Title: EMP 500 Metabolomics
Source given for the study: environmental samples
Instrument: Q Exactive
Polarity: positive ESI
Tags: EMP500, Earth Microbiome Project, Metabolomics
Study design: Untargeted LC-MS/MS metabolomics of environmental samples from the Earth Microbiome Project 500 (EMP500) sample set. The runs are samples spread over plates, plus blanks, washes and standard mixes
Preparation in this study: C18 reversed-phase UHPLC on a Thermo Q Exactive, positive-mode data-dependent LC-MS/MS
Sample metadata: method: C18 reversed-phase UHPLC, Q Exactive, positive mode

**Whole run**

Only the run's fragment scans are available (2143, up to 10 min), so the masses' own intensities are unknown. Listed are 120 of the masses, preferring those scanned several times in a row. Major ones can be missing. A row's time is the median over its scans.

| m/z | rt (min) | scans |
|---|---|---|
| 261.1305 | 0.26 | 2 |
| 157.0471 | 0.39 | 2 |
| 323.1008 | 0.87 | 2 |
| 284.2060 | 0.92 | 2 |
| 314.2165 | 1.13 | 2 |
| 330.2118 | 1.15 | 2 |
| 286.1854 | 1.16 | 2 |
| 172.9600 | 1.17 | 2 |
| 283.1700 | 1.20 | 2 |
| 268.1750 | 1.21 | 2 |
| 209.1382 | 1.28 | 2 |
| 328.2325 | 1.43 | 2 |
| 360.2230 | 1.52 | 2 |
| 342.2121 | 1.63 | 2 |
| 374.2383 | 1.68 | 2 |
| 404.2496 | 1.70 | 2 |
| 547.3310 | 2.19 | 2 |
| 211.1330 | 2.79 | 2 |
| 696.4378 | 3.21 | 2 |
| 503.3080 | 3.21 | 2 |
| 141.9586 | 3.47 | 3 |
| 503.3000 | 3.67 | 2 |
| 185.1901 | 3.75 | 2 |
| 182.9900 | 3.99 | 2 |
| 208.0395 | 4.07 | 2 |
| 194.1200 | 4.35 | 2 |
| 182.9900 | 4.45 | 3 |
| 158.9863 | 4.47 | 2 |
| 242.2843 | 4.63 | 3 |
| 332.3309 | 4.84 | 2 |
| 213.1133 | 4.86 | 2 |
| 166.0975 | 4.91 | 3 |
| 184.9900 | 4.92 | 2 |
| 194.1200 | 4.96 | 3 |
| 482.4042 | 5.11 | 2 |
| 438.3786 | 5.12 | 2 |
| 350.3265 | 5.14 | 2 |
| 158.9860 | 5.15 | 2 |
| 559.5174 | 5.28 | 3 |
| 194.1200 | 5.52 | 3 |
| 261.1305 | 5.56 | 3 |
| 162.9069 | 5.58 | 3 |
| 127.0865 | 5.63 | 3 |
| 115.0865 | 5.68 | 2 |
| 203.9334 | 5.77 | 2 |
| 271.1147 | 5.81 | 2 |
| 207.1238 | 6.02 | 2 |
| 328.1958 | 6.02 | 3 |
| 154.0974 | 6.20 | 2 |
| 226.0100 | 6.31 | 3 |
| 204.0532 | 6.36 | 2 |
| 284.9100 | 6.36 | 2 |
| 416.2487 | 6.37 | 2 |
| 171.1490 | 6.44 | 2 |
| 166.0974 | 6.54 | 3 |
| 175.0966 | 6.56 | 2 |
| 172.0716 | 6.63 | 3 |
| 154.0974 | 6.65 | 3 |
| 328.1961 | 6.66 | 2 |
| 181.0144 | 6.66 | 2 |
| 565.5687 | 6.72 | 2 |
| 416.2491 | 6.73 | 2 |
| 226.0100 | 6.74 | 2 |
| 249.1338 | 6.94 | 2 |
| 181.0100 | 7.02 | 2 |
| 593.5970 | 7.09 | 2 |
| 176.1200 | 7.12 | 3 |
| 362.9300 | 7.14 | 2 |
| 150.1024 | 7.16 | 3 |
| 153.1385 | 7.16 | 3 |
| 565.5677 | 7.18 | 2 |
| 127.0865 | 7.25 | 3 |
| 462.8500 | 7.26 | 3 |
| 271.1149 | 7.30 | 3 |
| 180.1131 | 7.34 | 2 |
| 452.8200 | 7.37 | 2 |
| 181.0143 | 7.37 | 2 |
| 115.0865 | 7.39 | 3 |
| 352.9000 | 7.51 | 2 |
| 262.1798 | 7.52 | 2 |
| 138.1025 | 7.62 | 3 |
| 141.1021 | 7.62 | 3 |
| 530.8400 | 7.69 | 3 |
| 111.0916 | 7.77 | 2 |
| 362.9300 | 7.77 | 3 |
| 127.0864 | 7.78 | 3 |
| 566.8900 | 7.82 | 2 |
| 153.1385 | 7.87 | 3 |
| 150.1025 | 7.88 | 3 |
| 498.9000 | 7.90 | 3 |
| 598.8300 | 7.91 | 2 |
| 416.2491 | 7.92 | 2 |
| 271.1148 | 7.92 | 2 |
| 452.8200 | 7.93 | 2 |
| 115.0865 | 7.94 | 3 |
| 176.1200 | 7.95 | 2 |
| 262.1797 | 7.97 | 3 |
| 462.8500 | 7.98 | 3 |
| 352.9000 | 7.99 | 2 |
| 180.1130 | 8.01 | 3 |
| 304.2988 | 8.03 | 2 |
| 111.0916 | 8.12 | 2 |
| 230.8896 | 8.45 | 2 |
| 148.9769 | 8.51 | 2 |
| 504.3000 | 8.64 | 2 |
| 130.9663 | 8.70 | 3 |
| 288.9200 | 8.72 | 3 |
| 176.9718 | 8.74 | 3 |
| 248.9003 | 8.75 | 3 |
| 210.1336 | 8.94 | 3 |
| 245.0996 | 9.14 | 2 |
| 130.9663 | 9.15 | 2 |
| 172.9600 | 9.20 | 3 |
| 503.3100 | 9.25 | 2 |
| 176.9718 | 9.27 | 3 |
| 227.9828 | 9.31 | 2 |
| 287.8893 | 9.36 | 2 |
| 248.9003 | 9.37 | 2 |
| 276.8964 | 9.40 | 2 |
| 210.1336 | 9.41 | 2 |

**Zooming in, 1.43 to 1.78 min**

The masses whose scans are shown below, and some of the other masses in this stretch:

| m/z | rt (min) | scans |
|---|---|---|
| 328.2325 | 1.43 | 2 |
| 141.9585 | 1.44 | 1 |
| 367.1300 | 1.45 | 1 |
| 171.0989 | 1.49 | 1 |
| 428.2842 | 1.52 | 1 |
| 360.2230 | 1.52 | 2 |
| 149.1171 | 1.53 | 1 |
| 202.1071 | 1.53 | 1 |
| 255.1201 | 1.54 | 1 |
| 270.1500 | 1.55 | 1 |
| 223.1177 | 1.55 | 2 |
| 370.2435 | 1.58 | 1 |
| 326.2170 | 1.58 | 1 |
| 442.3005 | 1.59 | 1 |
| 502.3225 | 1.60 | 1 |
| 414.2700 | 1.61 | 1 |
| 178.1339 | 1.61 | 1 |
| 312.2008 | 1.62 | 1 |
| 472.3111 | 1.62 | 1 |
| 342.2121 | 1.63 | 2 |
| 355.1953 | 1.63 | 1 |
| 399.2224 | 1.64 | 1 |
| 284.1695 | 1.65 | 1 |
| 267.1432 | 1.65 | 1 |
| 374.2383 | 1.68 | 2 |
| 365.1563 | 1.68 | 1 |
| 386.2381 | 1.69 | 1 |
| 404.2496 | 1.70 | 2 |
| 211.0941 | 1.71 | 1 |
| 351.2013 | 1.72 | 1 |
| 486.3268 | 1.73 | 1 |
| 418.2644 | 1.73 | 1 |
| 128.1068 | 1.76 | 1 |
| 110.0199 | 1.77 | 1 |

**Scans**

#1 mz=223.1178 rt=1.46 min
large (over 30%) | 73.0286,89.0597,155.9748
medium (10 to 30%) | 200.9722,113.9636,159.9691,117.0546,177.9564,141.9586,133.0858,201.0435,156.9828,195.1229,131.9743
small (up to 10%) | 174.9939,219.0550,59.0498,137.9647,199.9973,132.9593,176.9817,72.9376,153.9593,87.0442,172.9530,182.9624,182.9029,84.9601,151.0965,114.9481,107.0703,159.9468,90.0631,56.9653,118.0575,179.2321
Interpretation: Assigned ions: 195.1229 C8H19O5+, 117.0546 C5H9O3+, 89.0597 C4H9O2+, 73.0286 C3H5O2+. Likely formula C9H18O6 ([M+H]+, ion C9H19O6+). (p = 0.93).
Possible structures for C9H18O6 [M+H]+ (probability):
0.63 2-[2-[2-(2-hydroxyethoxy)ethoxy]ethoxy]ethyl formate, O=COCCOCCOCCOCCO
0.37 other

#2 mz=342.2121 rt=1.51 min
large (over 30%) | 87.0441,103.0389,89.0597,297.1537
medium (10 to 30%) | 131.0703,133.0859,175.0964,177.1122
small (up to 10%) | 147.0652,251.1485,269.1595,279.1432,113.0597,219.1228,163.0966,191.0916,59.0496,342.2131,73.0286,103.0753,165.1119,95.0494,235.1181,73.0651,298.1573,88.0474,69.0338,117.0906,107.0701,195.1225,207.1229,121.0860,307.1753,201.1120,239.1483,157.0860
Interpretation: Neutral losses: C2H7N to 297.1537. Fragment formulas: 297.1537 C12H25O8+, 175.0964 C8H15O4+, 131.0703 C6H11O3+, 103.0389 C4H7O3+, 89.0597 C4H9O2+, 87.0441 C4H7O2+. [M+NH4]+ of C14H28O8; a weak lead is CCOC(=O)COCCOCCOCCOCCOCCO or something close to it. (p = 0.51).
Possible structures for C14H28O8 [M+NH4]+ (probability):
0.42 CCOC(=O)COCCOCCOCCOCCOCCO
0.58 other

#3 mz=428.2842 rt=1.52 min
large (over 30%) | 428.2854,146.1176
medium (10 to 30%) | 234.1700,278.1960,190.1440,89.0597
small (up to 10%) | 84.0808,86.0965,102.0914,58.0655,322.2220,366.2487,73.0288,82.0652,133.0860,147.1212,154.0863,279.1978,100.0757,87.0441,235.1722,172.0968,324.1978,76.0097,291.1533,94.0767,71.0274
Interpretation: By mass alone: 146.1176 C7H16NO2+, 102.0914 C5H12NO+, 89.0597 C4H9O2+, 86.0965 C5H12N+, 84.0808 C5H10N+. Commonly read as 89.0597 (polyethylene glycol unit), 86.0965 (leucine or isoleucine immonium), 84.0808 (lysine or pipecolate immonium), though other structures fit. Candidate ion formulas, none certain: C19H42NO9+ 0.29.

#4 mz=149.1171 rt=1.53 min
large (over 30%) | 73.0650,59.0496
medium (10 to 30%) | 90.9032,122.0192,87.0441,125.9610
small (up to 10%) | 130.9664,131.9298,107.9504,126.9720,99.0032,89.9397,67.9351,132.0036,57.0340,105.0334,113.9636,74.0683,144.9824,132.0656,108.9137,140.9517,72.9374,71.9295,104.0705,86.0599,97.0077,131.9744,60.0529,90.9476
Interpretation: Fragment formulas: 73.0650 C4H9O+, 59.0496 C3H7O+. Likely formula C7H16O3 ([M+H]+, ion C7H17O3+). (p = 0.92)

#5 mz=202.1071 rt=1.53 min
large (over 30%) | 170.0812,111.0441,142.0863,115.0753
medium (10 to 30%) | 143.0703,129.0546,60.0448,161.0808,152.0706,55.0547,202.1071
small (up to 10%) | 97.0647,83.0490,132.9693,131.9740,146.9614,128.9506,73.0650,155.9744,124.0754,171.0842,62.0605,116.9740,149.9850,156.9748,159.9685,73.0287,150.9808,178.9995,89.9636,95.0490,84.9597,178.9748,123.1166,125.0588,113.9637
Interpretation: Assigned ions: 170.0812 C8H12NO3+, 142.0863 C7H12NO2+, 111.0441 C6H7O2+. Level 3: related to the [M+H]+ ion of Methyl aminolevulinate, COC(=O)CCC(=O)CN, with +C3H4O (+56.0262 Da). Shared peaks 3, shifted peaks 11. Ion C9H16NO4+, neutral C9H15NO4. The formula is firmer than the structure.

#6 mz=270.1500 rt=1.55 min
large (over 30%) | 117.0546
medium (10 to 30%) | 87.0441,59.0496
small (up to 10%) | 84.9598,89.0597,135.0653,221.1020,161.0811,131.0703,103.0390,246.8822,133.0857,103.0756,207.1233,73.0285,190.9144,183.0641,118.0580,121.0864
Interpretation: Ion formula probably C17H20NO2+. A better scan would help confirm this. Some main peaks are unassigned, so the spectrum may be mixed.

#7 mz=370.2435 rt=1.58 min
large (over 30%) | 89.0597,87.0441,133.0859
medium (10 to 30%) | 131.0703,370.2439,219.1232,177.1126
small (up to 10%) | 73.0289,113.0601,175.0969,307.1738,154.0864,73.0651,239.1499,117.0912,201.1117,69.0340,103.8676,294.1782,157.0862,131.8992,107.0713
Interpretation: Peaks explained: 131.0703 C6H11O3+, 89.0597 C4H9O2+, 87.0441 C4H7O2+. Likely formula C16H32O8 ([M+NH4]+, ion C16H36NO8+). (p = 0.91)

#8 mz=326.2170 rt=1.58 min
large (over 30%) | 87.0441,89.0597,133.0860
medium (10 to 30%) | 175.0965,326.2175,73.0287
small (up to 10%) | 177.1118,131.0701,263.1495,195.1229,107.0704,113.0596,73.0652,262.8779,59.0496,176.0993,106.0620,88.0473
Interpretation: Fragment formulas: 177.1118 C8H17O4+, 175.0965 C8H15O4+, 131.0701 C6H11O3+, 89.0597 C4H9O2+, 87.0441 C4H7O2+, 73.0287 C3H5O2+. Likely formula C14H28O7 ([M+NH4]+, ion C14H32NO7+). (p = 0.92).
Possible structures for C14H28O7 [M+NH4]+ (probability):
0.13 CCOCCOCCOCCOCCOCCOC(C)=O
0.04 CCOC(COCCOCCOCCOC(C)=O)OCC (in silico)
0.03 21-Crown-7, C1COCCOCCOCCOCCOCCOCCO1
0.80 other

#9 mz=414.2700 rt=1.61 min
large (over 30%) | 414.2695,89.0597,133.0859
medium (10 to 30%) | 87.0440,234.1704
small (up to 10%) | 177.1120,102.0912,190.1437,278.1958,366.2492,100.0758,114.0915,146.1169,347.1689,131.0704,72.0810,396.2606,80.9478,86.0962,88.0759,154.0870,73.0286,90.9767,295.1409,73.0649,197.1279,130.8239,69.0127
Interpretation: Ion formula probably C18H40NO9+. Another ion of the same compound would help confirm this. (p = 0.67)

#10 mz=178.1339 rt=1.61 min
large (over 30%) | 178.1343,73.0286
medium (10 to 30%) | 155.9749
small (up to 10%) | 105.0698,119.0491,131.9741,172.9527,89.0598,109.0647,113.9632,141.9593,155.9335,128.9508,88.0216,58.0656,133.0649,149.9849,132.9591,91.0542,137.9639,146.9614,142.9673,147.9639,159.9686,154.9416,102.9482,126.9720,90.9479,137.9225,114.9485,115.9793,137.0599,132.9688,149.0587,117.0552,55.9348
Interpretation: Ion formula probably C10H16N3+. The call may need more than this one scan.

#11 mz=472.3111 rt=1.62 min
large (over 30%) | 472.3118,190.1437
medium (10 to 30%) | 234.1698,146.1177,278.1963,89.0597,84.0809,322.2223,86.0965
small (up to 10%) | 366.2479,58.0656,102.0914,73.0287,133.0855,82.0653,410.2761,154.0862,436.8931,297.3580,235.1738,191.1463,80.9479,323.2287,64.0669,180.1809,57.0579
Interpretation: Fragments: 278.1963 C13H28NO5+, 234.1698 C11H24NO4+, 190.1437 C9H20NO3+, 146.1177 C7H16NO2+, 89.0597 C4H9O2+, 84.0809 C5H10N+. Likely formula C21H45NO10 ([M+H]+, ion C21H46NO10+). (p = 0.95).
Possible structures for C21H45NO10 [M+H]+ (probability):
0.08 CN(CCOCCOCCO)CCOCCOCCOCCOCCOCCOCCO
0.07 CN(CCOCCOCCOCCO)CCOCCOCCOCCOCCOCCO
0.07 CN(CCOCCOCCOCCOCCO)CCOCCOCCOCCOCCO
0.78 other

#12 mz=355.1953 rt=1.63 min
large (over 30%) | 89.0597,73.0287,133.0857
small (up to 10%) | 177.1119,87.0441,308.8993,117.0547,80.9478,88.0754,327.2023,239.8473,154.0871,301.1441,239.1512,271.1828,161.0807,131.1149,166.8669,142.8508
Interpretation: Fragments: 177.1119 C8H17O4+, 89.0597 C4H9O2+, 73.0287 C3H5O2+. Likely formula C15H30O9 ([M+H]+, ion C15H31O9+). (p = 0.98).
Possible structures for C15H30O9 [M+H]+ (probability):
0.22 O=COCCOCCOCCOCCOCCOCCOCCO (in silico)
0.78 other

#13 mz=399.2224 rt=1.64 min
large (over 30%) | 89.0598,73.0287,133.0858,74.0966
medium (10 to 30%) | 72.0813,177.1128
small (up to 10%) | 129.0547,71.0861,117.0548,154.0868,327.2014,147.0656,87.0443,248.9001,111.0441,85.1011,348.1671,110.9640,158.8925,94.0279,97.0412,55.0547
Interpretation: Fragments: 177.1128 C8H17O4+, 129.0547 C6H9O3+, 89.0598 C4H9O2+, 73.0287 C3H5O2+. Likely formula C17H34O10 ([M+H]+, ion C17H35O10+). (p = 0.91).
Possible structures for C17H34O10 [M+H]+ (probability):
0.17 O=COCCOCCOCCOCCOCCOCCOCCOCCO (in silico)
0.15 O=C(O)CCOCCOCCOCCOCCOCCOCCOCCO
0.68 other

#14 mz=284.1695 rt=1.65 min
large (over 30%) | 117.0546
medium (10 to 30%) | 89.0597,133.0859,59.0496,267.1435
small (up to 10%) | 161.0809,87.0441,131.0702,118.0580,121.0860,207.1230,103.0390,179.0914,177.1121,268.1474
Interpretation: Neutral losses: NH3 to 267.1435. Peaks explained: 117.0546 C5H9O3+, 89.0597 C4H9O2+. [M+NH4]+ of C11H22O7; best candidate, uncertain: COC(=O)COCCOCCOCCOCCO. (p = 0.69). Likely class: Carboxylic acids and derivatives.
Possible structures for C11H22O7 [M+NH4]+ (probability):
0.69 COC(=O)COCCOCCOCCOCCO
0.31 other

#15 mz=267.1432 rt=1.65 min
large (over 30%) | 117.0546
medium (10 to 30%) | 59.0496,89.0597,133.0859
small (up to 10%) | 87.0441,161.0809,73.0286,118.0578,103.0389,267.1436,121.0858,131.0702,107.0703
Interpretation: Fragment formulas: 117.0546 C5H9O3+, 89.0597 C4H9O2+, 59.0496 C3H7O+. Likely formula C11H22O7 ([M+H]+, ion C11H23O7+). (p = 1.00). Likely class: Carboxylic acids and derivatives.
Possible structures for C11H22O7 [M+H]+ (probability):
0.26 COC(=O)COCCOCCOCCOCCO
0.74 other

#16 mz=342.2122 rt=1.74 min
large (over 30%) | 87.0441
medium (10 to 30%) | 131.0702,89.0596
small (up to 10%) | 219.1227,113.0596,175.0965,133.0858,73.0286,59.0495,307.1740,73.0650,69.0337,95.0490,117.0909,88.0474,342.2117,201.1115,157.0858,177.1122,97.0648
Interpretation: Peaks explained: 131.0702 C6H11O3+, 89.0596 C4H9O2+, 87.0441 C4H7O2+. Likely formula C14H28O8 ([M+NH4]+, ion C14H32NO8+). (p = 0.99).
Possible structures for C14H28O8 [M+NH4]+ (probability):
0.27 formylmethyl hexaethylene glycol, O=CCOCCOCCOCCOCCOCCOCCO
0.05 O=C(O)CCCOCCOCCOCCOCCOCCO (in silico)
0.68 other

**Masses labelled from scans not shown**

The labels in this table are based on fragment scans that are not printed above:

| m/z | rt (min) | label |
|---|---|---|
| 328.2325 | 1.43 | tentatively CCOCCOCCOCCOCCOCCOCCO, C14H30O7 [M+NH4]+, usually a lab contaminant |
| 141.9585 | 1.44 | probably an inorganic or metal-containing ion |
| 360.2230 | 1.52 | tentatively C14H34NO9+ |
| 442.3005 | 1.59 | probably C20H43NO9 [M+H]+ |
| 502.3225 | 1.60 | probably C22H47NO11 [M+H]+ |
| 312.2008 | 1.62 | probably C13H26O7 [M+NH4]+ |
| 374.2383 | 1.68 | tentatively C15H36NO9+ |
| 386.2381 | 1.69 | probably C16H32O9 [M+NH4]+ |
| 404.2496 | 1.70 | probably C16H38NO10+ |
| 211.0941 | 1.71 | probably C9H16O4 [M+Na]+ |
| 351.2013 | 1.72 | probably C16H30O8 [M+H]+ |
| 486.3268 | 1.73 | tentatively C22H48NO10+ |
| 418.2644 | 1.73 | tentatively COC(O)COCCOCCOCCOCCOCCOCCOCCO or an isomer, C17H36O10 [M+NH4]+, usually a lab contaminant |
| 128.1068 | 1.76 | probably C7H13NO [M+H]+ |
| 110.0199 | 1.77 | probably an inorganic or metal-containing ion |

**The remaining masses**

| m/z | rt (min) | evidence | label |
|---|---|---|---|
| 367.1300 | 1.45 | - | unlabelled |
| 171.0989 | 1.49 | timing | probably [M+Na]+ of the molecule that gives 149.1171 (C7H16O3) |
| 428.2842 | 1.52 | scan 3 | unlabelled |
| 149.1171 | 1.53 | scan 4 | probably C7H16O3 [M+H]+ |
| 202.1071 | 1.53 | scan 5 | probably C9H15NO4 [M+H]+ |
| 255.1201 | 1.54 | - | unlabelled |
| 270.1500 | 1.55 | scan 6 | tentatively C17H20NO2+ (the spectrum may be mixed) |
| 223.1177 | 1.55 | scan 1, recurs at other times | probably C9H18O6 [M+H]+ (perhaps background, or a peak's tail) |
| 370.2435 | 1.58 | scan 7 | probably C16H32O8 [M+NH4]+ |
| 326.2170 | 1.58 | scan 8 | probably C14H28O7 [M+NH4]+ |
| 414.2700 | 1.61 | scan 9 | tentatively C18H40NO9+ |
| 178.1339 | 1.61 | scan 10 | tentatively C10H16N3+ |
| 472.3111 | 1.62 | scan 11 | probably C21H45NO10 [M+H]+ |
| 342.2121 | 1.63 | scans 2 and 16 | tentatively CCOC(=O)COCCOCCOCCOCCOCCO or an isomer, C14H28O8 [M+NH4]+, usually a lab contaminant |
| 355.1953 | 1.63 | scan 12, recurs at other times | probably C15H30O9 [M+H]+ (perhaps background, or a peak's tail) |
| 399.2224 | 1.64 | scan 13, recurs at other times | probably C17H34O10 [M+H]+ (perhaps background, or a peak's tail) |
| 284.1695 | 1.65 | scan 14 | tentatively COC(=O)COCCOCCOCCOCCO, C11H22O7 [M+NH4]+, usually a lab contaminant |
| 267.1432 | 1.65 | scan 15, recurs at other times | probably C11H22O7 [M+H]+ (perhaps background, or a peak's tail) |
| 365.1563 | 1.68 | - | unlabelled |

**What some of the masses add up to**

- At 1.53 min, 2 masses probably come from one molecule, C7H16O3: 149.1171 [M+H]+ and 171.0989 [M+Na]+.